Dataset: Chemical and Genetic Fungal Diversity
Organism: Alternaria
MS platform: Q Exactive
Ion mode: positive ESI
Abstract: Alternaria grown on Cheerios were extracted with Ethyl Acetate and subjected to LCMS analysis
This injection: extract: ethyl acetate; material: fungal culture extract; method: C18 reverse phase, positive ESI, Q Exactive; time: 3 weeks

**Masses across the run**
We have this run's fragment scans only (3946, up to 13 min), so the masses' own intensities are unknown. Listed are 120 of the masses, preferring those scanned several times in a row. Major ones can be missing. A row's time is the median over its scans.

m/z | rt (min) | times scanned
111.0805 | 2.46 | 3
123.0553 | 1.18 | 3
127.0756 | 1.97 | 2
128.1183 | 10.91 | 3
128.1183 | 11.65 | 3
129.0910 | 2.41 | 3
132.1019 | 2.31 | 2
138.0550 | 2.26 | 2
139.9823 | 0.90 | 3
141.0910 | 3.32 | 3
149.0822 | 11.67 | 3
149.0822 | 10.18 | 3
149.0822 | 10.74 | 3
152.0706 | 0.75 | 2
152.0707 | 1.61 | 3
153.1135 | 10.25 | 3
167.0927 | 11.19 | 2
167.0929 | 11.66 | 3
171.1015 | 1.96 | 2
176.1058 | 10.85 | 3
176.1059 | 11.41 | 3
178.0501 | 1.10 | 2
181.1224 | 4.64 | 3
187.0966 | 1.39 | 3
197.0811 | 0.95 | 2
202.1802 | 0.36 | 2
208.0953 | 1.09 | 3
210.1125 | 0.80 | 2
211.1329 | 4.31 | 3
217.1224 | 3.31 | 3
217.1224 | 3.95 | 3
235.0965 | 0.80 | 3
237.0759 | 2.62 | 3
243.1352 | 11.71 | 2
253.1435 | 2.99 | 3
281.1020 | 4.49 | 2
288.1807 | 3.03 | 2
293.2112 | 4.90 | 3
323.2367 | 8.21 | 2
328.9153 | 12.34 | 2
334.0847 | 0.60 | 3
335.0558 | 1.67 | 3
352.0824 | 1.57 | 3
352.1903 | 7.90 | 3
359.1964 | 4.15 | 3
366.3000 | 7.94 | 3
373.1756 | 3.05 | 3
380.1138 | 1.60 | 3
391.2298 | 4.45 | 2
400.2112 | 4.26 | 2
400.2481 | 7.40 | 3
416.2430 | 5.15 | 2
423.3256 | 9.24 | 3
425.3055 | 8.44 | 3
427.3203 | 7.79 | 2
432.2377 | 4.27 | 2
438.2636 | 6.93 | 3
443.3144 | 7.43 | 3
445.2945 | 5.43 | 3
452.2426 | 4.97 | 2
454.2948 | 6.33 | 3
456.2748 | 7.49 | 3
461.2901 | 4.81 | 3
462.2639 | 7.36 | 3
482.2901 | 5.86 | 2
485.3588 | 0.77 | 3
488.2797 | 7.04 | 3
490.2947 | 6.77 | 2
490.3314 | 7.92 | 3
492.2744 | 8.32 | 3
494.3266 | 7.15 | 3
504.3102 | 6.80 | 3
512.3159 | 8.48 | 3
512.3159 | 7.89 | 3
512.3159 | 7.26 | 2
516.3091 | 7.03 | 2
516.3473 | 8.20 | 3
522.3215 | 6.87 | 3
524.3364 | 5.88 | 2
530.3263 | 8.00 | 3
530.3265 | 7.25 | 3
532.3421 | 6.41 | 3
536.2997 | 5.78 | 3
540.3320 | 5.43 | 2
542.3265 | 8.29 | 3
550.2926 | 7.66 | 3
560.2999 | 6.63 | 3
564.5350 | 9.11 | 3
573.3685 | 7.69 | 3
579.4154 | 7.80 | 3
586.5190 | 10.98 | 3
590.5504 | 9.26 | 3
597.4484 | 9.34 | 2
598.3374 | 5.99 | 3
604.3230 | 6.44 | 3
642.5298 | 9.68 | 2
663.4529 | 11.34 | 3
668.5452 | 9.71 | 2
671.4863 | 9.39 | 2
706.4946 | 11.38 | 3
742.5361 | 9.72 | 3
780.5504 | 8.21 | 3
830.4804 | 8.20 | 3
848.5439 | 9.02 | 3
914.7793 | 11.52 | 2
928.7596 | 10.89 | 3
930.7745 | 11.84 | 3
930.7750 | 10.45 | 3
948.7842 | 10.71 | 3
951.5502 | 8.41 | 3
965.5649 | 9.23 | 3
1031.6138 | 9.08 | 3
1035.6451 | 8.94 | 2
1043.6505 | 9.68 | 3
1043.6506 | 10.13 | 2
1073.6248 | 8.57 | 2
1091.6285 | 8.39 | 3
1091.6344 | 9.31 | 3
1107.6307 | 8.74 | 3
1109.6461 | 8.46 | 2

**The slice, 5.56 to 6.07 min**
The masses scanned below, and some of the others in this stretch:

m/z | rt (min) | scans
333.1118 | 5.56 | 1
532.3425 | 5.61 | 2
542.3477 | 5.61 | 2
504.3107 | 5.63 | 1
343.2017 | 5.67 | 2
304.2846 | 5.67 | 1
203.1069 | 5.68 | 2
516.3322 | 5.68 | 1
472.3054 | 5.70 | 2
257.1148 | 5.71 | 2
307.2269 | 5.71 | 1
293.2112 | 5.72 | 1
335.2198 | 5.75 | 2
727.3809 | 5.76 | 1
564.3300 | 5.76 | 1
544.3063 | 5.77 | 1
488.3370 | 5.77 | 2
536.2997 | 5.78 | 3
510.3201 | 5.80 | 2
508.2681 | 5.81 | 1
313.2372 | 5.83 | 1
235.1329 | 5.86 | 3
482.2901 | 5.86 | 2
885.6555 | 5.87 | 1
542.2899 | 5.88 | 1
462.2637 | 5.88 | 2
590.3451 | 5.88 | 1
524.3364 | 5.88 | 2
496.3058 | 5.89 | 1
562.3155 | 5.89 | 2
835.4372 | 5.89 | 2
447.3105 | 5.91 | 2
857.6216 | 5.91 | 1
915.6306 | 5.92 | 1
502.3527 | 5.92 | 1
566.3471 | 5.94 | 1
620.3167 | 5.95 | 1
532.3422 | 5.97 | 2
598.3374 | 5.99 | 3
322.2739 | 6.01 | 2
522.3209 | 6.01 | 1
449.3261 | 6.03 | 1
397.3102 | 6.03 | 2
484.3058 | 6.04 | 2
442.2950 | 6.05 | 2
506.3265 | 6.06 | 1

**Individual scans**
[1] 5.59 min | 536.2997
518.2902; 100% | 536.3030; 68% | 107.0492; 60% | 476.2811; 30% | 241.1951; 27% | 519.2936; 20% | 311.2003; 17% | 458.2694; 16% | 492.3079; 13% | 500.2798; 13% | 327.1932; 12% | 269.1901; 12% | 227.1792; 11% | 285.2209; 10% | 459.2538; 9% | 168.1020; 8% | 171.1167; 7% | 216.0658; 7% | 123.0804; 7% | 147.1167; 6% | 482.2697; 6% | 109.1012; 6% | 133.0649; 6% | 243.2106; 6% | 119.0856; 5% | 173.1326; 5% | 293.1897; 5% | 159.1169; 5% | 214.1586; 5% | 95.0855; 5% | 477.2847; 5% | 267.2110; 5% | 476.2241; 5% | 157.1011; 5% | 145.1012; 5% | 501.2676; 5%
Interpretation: Ion formula probably C32H42NO6+. Estimated probability 0.88.
Peak formulas, by exact mass: 95.0855 C7H11+; 107.0492 C7H7O+; 109.1012 C8H13+; 119.0856 C9H11+; 123.0804 C8H11O+; 133.0649 C9H9O+; 145.1012 C11H13+; 157.1011 C12H13+; 159.1169 C12H15+; 168.1020 C9H14NO2+; 171.1167 C13H15+; 173.1326 C13H17+; 214.1586 C15H20N+; 216.0658 C12H10NO3+; 227.1792 C17H23+; 241.1951 C18H25+; 243.2106 C18H27+; 267.2110 C20H27+; 269.1901 C19H25O+; 285.2209 C20H29O+; 293.1897 C21H25O+; 311.2003 C21H27O2+; 458.2694 C30H36NO3+ (C2H6O3 lost); 459.2538 C30H35O4+ (C2H7NO2 lost); 476.2811 C30H38NO4+ (C2H4O2 lost); 482.2697 C32H36NO3+ (3 H2O lost); 500.2798 C32H38NO4+ (2 H2O lost); 518.2902 C32H40NO5+ (H2O lost); 536.3030 C32H42NO6+ (precursor)

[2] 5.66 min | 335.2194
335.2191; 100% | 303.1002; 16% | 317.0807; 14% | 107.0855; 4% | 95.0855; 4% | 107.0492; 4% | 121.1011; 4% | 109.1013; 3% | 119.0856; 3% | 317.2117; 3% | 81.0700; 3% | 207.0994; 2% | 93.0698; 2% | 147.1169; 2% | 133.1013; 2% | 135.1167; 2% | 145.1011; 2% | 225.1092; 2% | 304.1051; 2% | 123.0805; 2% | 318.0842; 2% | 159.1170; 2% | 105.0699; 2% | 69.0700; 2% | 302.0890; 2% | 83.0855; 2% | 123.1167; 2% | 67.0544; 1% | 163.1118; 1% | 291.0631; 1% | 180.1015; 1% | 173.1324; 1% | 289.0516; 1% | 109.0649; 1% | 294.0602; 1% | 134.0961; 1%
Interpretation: Likely formula C18H32O4 ([M+Na]+, ion C18H32NaO4+). A better scan would help confirm this. Estimated probability 0.86.
Peak formulas, by exact mass: 67.0544 C5H7+; 69.0700 C5H9+; 81.0700 C6H9+; 83.0855 C6H11+; 93.0698 C7H9+; 95.0855 C7H11+; 105.0699 C8H9+; 107.0492 C7H7O+; 107.0855 C8H11+; 109.0649 C7H9O+; 109.1013 C8H13+; 119.0856 C9H11+; 123.0805 C8H11O+; 123.1167 C9H15+; 145.1011 C11H13+; 159.1170 C12H15+; 163.1118 C11H15O+; 173.1324 C13H17+; 207.0994 C10H16NaO3+; 225.1092 C10H18NaO4+; 335.2191 C18H32NaO4+ (precursor)

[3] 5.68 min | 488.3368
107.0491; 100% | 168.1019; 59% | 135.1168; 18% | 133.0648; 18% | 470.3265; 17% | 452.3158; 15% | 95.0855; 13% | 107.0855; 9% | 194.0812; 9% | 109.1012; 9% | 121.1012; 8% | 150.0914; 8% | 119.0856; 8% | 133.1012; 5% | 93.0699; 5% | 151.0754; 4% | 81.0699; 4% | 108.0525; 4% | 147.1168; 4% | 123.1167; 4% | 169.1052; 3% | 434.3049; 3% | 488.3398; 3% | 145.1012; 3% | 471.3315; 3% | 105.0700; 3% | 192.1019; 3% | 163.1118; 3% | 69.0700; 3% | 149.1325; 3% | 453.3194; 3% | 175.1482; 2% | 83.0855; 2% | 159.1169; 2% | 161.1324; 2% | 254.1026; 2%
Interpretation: Composition C29H46NO5+; not identified further. Estimated probability 1.00.
Peak formulas, by exact mass: 81.0699 C6H9+; 93.0699 C7H9+; 95.0855 C7H11+; 107.0491 C7H7O+; 107.0855 C8H11+; 109.1012 C8H13+; 119.0856 C9H11+; 133.0648 C9H9O+; 150.0914 C9H12NO+; 151.0754 C9H11O2+; 168.1019 C9H14NO2+; 194.0812 C10H12NO3+; 452.3158 C29H42NO3+ (2 H2O lost); 470.3265 C29H44NO4+ (H2O lost); 488.3398 C29H46NO5+ (precursor)

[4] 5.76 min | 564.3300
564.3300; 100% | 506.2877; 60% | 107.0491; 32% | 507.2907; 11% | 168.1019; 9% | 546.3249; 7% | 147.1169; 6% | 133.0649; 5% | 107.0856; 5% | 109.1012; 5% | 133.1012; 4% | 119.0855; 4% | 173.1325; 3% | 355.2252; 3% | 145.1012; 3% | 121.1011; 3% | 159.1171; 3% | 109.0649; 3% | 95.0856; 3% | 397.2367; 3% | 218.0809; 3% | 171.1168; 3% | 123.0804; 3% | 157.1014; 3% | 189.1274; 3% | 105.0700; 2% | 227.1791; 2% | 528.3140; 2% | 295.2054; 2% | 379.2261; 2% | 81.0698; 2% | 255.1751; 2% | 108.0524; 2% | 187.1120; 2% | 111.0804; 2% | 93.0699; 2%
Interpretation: Likely formula C32H47NO6 ([M+Na]+, ion C32H47NNaO6+). Estimated probability 0.73.
Peak formulas, by exact mass: 95.0856 C7H11+; 105.0700 C8H9+; 107.0491 C7H7O+; 107.0856 C8H11+; 109.0649 C7H9O+; 109.1012 C8H13+; 119.0855 C9H11+; 123.0804 C8H11O+; 133.0649 C9H9O+; 145.1012 C11H13+; 157.1014 C12H13+; 159.1171 C12H15+; 168.1019 C9H14NO2+; 171.1168 C13H15+; 173.1325 C13H17+; 189.1274 C13H17O+; 218.0809 C12H12NO3+; 227.1791 C17H23+; 355.2252 C21H32NaO3+; 397.2367 C25H33O4+; 506.2877 C29H41NNaO5+ (C3H6O lost); 564.3300 C32H47NNaO6+ (precursor)

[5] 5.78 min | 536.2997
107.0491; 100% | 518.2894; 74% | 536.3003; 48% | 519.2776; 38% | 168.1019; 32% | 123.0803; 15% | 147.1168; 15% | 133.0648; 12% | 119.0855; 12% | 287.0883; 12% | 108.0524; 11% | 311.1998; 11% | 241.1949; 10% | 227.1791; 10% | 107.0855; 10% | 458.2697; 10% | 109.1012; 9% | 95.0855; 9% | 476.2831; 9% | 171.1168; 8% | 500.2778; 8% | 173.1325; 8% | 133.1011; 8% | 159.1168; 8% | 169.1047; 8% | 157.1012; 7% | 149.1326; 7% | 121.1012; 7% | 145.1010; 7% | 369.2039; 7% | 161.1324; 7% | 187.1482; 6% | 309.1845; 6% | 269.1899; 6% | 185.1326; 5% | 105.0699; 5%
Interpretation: Ion formula probably C32H42NO6+. A better scan would help confirm this. Estimated probability 0.80.
Peak formulas, by exact mass: 95.0855 C7H11+; 105.0699 C8H9+; 107.0491 C7H7O+; 107.0855 C8H11+; 109.1012 C8H13+; 119.0855 C9H11+; 123.0803 C8H11O+; 133.0648 C9H9O+; 145.1010 C11H13+; 149.1326 C11H17+; 157.1012 C12H13+; 159.1168 C12H15+; 161.1324 C12H17+; 168.1019 C9H14NO2+; 171.1168 C13H15+; 173.1325 C13H17+; 185.1326 C14H17+; 187.1482 C14H19+; 227.1791 C17H23+; 241.1949 C18H25+; 269.1899 C19H25O+; 309.1845 C21H25O2+; 311.1998 C21H27O2+; 458.2697 C30H36NO3+ (C2H6O3 lost); 500.2778 C32H38NO4+ (2 H2O lost); 518.2894 C32H40NO5+ (H2O lost); 536.3003 C32H42NO6+ (precursor)

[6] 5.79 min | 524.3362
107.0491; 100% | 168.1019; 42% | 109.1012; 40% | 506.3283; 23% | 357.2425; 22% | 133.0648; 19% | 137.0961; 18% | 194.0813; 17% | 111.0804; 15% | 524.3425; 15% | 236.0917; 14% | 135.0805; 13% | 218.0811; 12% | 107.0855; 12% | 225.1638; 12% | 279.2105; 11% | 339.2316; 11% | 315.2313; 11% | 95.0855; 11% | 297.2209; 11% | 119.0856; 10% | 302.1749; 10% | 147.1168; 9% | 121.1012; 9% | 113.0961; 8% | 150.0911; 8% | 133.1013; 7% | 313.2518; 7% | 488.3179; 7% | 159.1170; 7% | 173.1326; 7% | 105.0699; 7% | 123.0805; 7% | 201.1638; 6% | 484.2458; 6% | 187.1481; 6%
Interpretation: Composition C32H46NO5+; not identified further. Estimated probability 0.95.
Peak formulas, by exact mass: 95.0855 C7H11+; 105.0699 C8H9+; 107.0491 C7H7O+; 107.0855 C8H11+; 109.1012 C8H13+; 111.0804 C7H11O+; 113.0961 C7H13O+; 119.0856 C9H11+; 123.0805 C8H11O+; 133.0648 C9H9O+; 135.0805 C9H11O+; 137.0961 C9H13O+; 150.0911 C9H12NO+; 159.1170 C12H15+; 168.1019 C9H14NO2+; 173.1326 C13H17+; 187.1481 C14H19+; 194.0813 C10H12NO3+; 201.1638 C15H21+; 218.0811 C12H12NO3+; 225.1638 C17H21+; 236.0917 C12H14NO4+; 279.2105 C21H27+; 297.2209 C21H29O+; 302.1749 C18H24NO3+; 313.2518 C22H33O+; 315.2313 C21H31O2+; 339.2316 C23H31O2+; 357.2425 C23H33O3+; 506.3283 C32H44NO4+ (H2O lost); 524.3425 C32H46NO5+ (precursor)

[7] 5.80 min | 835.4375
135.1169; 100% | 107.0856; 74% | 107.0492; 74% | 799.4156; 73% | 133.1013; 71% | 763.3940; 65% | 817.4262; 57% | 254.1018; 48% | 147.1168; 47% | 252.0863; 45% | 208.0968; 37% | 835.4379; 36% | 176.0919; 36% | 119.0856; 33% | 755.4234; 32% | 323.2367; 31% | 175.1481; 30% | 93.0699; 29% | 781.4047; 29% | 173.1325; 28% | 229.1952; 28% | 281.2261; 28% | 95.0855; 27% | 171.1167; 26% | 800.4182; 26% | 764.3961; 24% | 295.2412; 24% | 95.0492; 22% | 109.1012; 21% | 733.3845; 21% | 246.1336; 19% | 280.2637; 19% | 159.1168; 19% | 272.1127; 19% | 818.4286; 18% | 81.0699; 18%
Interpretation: Precursor loses H2O to 817.4262, 2 H2O to 799.4156, 3 H2O to 781.4047. Small ions: 173.1325 C13H17+, 171.1167 C13H15+, 159.1168 C12H15+, 119.0856 C9H11+, 109.1012 C8H13+, 107.0856 C8H11+, 107.0492 C7H7O+, 95.0855 C7H11+, 95.0492 C6H7O+, 93.0699 C7H9+, 81.0699 C6H9+.

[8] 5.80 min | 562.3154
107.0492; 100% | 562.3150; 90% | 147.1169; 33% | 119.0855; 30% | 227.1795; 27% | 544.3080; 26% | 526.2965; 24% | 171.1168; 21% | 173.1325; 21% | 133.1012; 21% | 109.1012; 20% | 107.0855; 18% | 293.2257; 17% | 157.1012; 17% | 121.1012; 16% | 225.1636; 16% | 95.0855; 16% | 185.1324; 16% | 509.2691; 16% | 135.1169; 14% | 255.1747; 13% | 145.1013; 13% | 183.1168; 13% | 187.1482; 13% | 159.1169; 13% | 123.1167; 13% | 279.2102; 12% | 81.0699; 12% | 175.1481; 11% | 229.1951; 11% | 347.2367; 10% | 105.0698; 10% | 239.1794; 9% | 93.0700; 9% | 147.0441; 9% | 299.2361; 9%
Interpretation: Ion formula probably C34H44NO6+. Estimated probability 0.60.
Peak formulas, by exact mass: 81.0699 C6H9+; 93.0700 C7H9+; 95.0855 C7H11+; 105.0698 C8H9+; 107.0492 C7H7O+; 107.0855 C8H11+; 109.1012 C8H13+; 119.0855 C9H11+; 123.1167 C9H15+; 145.1013 C11H13+; 147.0441 C9H7O2+; 157.1012 C12H13+; 159.1169 C12H15+; 171.1168 C13H15+; 173.1325 C13H17+; 175.1481 C13H19+; 183.1168 C14H15+; 185.1324 C14H17+; 187.1482 C14H19+; 225.1636 C17H21+; 227.1795 C17H23+; 229.1951 C17H25+; 239.1794 C18H23+; 255.1747 C18H23O+; 279.2102 C21H27+; 293.2257 C22H29+; 299.2361 C21H31O+; 347.2367 C25H31O+; 509.2691 C34H37O4+ (2 H2O + NH3 lost); 526.2965 C34H40NO4+ (2 H2O lost); 562.3150 C34H44NO6+ (precursor)

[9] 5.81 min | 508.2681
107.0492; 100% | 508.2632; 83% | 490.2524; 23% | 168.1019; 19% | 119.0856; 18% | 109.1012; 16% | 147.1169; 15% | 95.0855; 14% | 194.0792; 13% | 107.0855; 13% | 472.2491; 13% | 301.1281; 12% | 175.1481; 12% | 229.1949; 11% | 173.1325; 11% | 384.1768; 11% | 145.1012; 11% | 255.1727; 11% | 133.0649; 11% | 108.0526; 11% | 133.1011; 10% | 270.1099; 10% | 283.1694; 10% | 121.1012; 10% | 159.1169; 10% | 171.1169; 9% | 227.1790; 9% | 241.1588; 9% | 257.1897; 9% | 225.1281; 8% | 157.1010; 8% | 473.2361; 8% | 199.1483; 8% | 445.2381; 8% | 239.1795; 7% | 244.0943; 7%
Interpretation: Small ions: 173.1325 C13H17+, 171.1169 C13H15+, 159.1169 C12H15+, 157.1010 C12H13+, 145.1012 C11H13+, 119.0856 C9H11+, 109.1012 C8H13+, 107.0855 C8H11+, 107.0492 C7H7O+, 95.0855 C7H11+.

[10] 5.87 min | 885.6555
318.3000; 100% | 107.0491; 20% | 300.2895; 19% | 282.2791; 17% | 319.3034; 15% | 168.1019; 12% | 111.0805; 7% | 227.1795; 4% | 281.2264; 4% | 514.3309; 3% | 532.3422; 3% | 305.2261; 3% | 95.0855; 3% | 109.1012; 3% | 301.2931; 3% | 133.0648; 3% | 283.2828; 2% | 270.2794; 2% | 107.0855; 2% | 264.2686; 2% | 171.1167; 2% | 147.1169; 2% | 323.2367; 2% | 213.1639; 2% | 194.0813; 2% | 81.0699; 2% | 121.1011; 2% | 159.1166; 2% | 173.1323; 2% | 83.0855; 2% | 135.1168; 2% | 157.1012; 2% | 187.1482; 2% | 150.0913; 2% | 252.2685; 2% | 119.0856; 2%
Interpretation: Small ions: 111.0805 C7H11O+, 107.0491 C7H7O+.

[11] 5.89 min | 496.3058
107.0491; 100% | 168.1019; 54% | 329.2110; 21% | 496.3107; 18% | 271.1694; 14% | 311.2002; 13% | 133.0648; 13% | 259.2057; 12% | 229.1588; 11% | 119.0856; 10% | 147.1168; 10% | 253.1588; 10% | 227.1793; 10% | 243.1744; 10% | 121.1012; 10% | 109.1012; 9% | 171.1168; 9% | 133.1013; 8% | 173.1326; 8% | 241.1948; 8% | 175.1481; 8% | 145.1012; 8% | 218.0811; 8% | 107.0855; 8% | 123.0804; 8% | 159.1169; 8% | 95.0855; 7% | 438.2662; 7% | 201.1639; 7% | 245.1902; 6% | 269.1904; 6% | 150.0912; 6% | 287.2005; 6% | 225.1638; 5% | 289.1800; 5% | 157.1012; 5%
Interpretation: Likely formula C30H41NO5 ([M+H]+, ion C30H42NO5+). Estimated probability 0.79.
Peak formulas, by exact mass: 95.0855 C7H11+; 107.0491 C7H7O+; 107.0855 C8H11+; 109.1012 C8H13+; 119.0856 C9H11+; 123.0804 C8H11O+; 133.0648 C9H9O+; 145.1012 C11H13+; 150.0912 C9H12NO+; 157.1012 C12H13+; 159.1169 C12H15+; 168.1019 C9H14NO2+; 171.1168 C13H15+; 173.1326 C13H17+; 175.1481 C13H19+; 201.1639 C15H21+; 218.0811 C12H12NO3+; 225.1638 C17H21+; 227.1793 C17H23+; 229.1588 C16H21O+; 241.1948 C18H25+; 243.1744 C17H23O+; 245.1902 C17H25O+; 253.1588 C18H21O+; 259.2057 C18H27O+; 269.1904 C19H25O+; 271.1694 C18H23O2+; 287.2005 C19H27O2+; 289.1800 C18H25O3+; 311.2002 C21H27O2+; 329.2110 C21H29O3+; 496.3107 C30H42NO5+ (precursor)

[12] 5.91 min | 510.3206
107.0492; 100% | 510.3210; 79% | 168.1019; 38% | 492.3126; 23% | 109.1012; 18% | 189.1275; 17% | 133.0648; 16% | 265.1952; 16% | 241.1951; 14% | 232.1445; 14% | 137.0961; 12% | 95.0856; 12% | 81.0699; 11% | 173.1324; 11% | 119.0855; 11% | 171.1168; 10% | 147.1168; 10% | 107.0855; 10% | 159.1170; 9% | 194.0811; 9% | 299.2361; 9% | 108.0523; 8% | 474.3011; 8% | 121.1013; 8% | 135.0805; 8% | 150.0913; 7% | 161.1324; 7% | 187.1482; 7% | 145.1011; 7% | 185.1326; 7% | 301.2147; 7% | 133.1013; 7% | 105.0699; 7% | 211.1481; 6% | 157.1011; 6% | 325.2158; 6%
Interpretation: Ion formula probably C29H45NNaO5+. Another ion of the same compound would help confirm this. Estimated probability 0.62.
Peak formulas, by exact mass: 81.0699 C6H9+; 95.0856 C7H11+; 105.0699 C8H9+; 107.0492 C7H7O+; 107.0855 C8H11+; 109.1012 C8H13+; 119.0855 C9H11+; 133.0648 C9H9O+; 135.0805 C9H11O+; 137.0961 C9H13O+; 145.1011 C11H13+; 150.0913 C9H12NO+; 157.1011 C12H13+; 159.1170 C12H15+; 161.1324 C12H17+; 168.1019 C9H14NO2+; 171.1168 C13H15+; 173.1324 C13H17+; 185.1326 C14H17+; 187.1482 C14H19+; 189.1275 C13H17O+; 194.0811 C10H12NO3+; 211.1481 C16H19+; 241.1951 C18H25+; 265.1952 C20H25+; 299.2361 C21H31O+; 301.2147 C18H30NaO2+; 325.2158 C22H29O2+; 510.3210 C29H45NNaO5+ (precursor)

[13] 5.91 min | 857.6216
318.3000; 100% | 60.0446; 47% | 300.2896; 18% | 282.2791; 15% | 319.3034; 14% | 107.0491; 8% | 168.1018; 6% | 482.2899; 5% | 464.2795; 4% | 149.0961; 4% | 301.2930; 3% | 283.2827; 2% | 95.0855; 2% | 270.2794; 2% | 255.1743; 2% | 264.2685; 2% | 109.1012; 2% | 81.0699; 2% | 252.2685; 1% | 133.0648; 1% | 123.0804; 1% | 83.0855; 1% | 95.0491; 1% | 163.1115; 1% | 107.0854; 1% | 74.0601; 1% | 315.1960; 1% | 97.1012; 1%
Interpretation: Small ions: 107.0491 C7H7O+, 60.0446 C2H6NO+.

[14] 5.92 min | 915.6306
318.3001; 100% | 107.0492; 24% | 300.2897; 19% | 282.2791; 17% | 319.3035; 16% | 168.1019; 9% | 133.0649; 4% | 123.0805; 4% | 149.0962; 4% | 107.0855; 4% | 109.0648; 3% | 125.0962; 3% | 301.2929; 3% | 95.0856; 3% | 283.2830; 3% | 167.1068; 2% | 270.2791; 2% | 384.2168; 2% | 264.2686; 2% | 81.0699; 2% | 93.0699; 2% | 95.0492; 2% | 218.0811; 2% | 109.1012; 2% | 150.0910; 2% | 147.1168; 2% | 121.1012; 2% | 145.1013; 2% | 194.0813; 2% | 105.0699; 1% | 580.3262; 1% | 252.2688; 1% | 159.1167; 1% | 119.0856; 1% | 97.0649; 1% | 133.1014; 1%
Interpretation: Ion formula probably C48H83N8O9+. A better scan would help confirm this. Estimated probability 0.68.
Peak formulas, by exact mass: 107.0492 C7H7O+; 123.0805 C8H11O+; 133.0649 C9H9O+; 168.1019 C9H14NO2+; 282.2791 C18H36NO+; 300.2897 C18H38NO2+; 318.3001 C18H40NO3+

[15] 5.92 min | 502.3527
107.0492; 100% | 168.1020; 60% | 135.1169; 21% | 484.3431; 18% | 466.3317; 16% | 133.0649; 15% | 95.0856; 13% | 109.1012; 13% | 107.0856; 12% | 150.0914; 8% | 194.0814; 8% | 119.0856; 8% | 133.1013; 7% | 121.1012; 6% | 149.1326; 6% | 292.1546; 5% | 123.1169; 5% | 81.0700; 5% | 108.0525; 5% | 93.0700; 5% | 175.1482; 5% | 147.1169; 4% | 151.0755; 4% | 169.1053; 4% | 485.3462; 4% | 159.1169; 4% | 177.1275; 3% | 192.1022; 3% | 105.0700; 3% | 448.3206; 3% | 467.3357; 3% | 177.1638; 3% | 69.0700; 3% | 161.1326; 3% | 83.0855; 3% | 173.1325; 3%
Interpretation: Composition C30H48NO5+; not identified further. Estimated probability 0.98.
Peak formulas, by exact mass: 81.0700 C6H9+; 93.0700 C7H9+; 95.0856 C7H11+; 107.0492 C7H7O+; 107.0856 C8H11+; 109.1012 C8H13+; 119.0856 C9H11+; 123.1169 C9H15+; 133.0649 C9H9O+; 149.1326 C11H17+; 150.0914 C9H12NO+; 151.0755 C9H11O2+; 168.1020 C9H14NO2+; 175.1482 C13H19+; 194.0814 C10H12NO3+; 292.1546 C16H22NO4+; 466.3317 C30H44NO3+ (2 H2O lost); 484.3431 C30H46NO4+ (H2O lost)

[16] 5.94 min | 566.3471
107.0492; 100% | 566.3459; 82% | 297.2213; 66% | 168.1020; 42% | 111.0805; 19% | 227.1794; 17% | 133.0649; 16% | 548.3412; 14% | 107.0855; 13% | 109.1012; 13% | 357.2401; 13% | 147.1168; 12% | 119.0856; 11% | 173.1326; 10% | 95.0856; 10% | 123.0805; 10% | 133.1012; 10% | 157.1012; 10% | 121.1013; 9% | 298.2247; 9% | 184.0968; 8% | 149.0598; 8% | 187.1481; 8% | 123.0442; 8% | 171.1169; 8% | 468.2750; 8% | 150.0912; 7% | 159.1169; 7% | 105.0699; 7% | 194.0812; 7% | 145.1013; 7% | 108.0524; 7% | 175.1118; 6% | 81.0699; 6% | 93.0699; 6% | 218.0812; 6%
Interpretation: Ion formula probably C34H48NO6+. A better scan would help confirm this. Estimated probability 0.74.
Peak formulas, by exact mass: 81.0699 C6H9+; 93.0699 C7H9+; 95.0856 C7H11+; 105.0699 C8H9+; 107.0492 C7H7O+; 107.0855 C8H11+; 109.1012 C8H13+; 111.0805 C7H11O+; 119.0856 C9H11+; 123.0442 C7H7O2+; 123.0805 C8H11O+; 133.0649 C9H9O+; 145.1013 C11H13+; 149.0598 C9H9O2+; 150.0912 C9H12NO+; 157.1012 C12H13+; 159.1169 C12H15+; 168.1020 C9H14NO2+; 171.1169 C13H15+; 173.1326 C13H17+; 175.1118 C12H15O+; 184.0968 C9H14NO3+; 187.1481 C14H19+; 194.0812 C10H12NO3+; 218.0812 C12H12NO3+; 227.1794 C17H23+; 297.2213 C21H29O+; 468.2750 C28H38NO5+ (C6H10O lost); 566.3459 C34H48NO6+ (precursor)

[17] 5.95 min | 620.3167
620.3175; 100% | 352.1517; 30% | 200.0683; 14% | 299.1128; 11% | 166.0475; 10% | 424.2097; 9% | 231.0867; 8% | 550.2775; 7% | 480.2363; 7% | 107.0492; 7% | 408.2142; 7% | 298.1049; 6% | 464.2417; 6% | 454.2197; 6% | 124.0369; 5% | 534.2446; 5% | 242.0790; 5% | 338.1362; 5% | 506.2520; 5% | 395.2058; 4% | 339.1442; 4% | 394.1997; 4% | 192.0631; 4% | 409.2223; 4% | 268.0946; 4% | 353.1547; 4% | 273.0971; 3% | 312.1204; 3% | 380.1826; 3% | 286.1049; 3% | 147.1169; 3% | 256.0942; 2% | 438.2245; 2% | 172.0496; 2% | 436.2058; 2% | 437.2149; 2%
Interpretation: Small ions: 107.0492 C7H7O+.

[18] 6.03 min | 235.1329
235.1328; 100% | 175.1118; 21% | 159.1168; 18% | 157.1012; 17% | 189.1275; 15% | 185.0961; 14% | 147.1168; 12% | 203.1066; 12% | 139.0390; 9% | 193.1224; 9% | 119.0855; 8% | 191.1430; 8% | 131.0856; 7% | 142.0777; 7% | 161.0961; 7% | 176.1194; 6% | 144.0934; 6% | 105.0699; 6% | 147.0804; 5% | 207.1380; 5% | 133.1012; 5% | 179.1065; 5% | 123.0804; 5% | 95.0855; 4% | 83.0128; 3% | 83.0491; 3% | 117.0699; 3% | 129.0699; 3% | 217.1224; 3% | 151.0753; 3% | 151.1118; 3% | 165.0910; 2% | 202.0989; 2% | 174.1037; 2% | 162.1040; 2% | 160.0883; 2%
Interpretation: Composition C14H19O3+; not identified further. Estimated probability 1.00. Class: Pyrans.
Peak formulas, by exact mass: 83.0128 C4H3O2+; 83.0491 C5H7O+; 95.0855 C7H11+; 105.0699 C8H9+; 117.0699 C9H9+; 119.0855 C9H11+; 123.0804 C8H11O+; 129.0699 C10H9+; 131.0856 C10H11+; 139.0390 C7H7O3+ (C7H12 lost); 142.0777 C11H10+•; 144.0934 C11H12+•; 147.0804 C10H11O+ (C4H8O2 lost); 151.0753 C9H11O2+ (C5H8O lost); 151.1118 C10H15O+ (C4H4O2 lost); 157.1012 C12H13+ (C2H6O3 lost); 159.1168 C12H15+ (C2H4O3 lost); 161.0961 C11H13O+ (C3H6O2 lost); 162.1040 C11H14O+•; 165.0910 C10H13O2+ (C4H6O lost); 174.1037 C12H14O+•; 175.1118 C12H15O+ (C2H4O2 lost); 176.1194 C12H16O+•; 179.1065 C11H15O2+ (C3H4O lost); 185.0961 C13H13O+; 189.1275 C13H17O+ (CH2O2 lost); 191.1430 C13H19O+ (CO2 lost); 193.1224 C12H17O2+ (C2H2O lost); 202.0989 C13H14O2+•; 203.1066 C13H15O2+ (CH4O lost); 207.1380 C13H19O2+ (CO lost); 217.1224 C14H17O2+ (H2O lost); 235.1328 C14H19O3+ (precursor)

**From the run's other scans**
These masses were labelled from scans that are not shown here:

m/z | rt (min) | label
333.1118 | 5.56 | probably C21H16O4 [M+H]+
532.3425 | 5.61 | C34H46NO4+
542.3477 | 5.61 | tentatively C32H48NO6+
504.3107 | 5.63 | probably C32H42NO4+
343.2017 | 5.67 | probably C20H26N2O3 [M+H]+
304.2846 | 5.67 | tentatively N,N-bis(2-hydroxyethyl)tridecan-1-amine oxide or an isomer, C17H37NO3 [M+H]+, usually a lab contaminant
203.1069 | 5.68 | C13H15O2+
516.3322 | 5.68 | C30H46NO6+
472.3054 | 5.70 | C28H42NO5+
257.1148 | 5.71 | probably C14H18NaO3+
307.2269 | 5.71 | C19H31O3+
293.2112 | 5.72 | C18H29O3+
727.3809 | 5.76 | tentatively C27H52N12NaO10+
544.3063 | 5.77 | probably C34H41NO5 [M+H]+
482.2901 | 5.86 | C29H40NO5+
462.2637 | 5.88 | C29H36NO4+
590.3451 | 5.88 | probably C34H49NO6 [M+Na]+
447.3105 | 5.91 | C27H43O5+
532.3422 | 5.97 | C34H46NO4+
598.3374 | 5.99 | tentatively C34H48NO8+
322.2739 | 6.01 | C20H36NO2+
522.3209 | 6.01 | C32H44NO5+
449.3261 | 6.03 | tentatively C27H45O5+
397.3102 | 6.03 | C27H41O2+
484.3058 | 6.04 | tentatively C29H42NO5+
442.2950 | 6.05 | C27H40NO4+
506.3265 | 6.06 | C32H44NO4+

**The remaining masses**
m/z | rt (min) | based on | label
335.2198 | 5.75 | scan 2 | probably C18H32O4 [M+Na]+
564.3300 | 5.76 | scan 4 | probably C32H47NO6 [M+Na]+
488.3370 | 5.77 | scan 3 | C29H46NO5+
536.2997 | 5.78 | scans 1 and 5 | tentatively C32H42NO6+
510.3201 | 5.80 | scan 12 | tentatively C29H45NNaO5+
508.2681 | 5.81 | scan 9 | unassigned
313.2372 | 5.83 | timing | probably [M+H]+ of the molecule that gives 335.2198 (C18H32O4)
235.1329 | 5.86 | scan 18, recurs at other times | C14H19O3+ (perhaps background, or a peak's tail)
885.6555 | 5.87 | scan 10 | unassigned
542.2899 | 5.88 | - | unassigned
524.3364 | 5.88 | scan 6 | C32H46NO5+
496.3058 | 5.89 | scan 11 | probably C30H41NO5 [M+H]+
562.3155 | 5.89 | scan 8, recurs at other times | tentatively C34H44NO6+ (perhaps background, or a peak's tail)
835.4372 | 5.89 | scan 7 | unassigned
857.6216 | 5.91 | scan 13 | unassigned
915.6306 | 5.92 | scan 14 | tentatively C48H83N8O9+
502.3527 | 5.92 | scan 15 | C30H48NO5+
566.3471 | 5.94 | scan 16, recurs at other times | tentatively C34H48NO6+ (perhaps background, or a peak's tail)
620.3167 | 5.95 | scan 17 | unassigned

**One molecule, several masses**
- At 5.75 min, 2 masses probably come from one molecule, C18H32O4: 335.2198 [M+Na]+ and 313.2372 [M+H]+.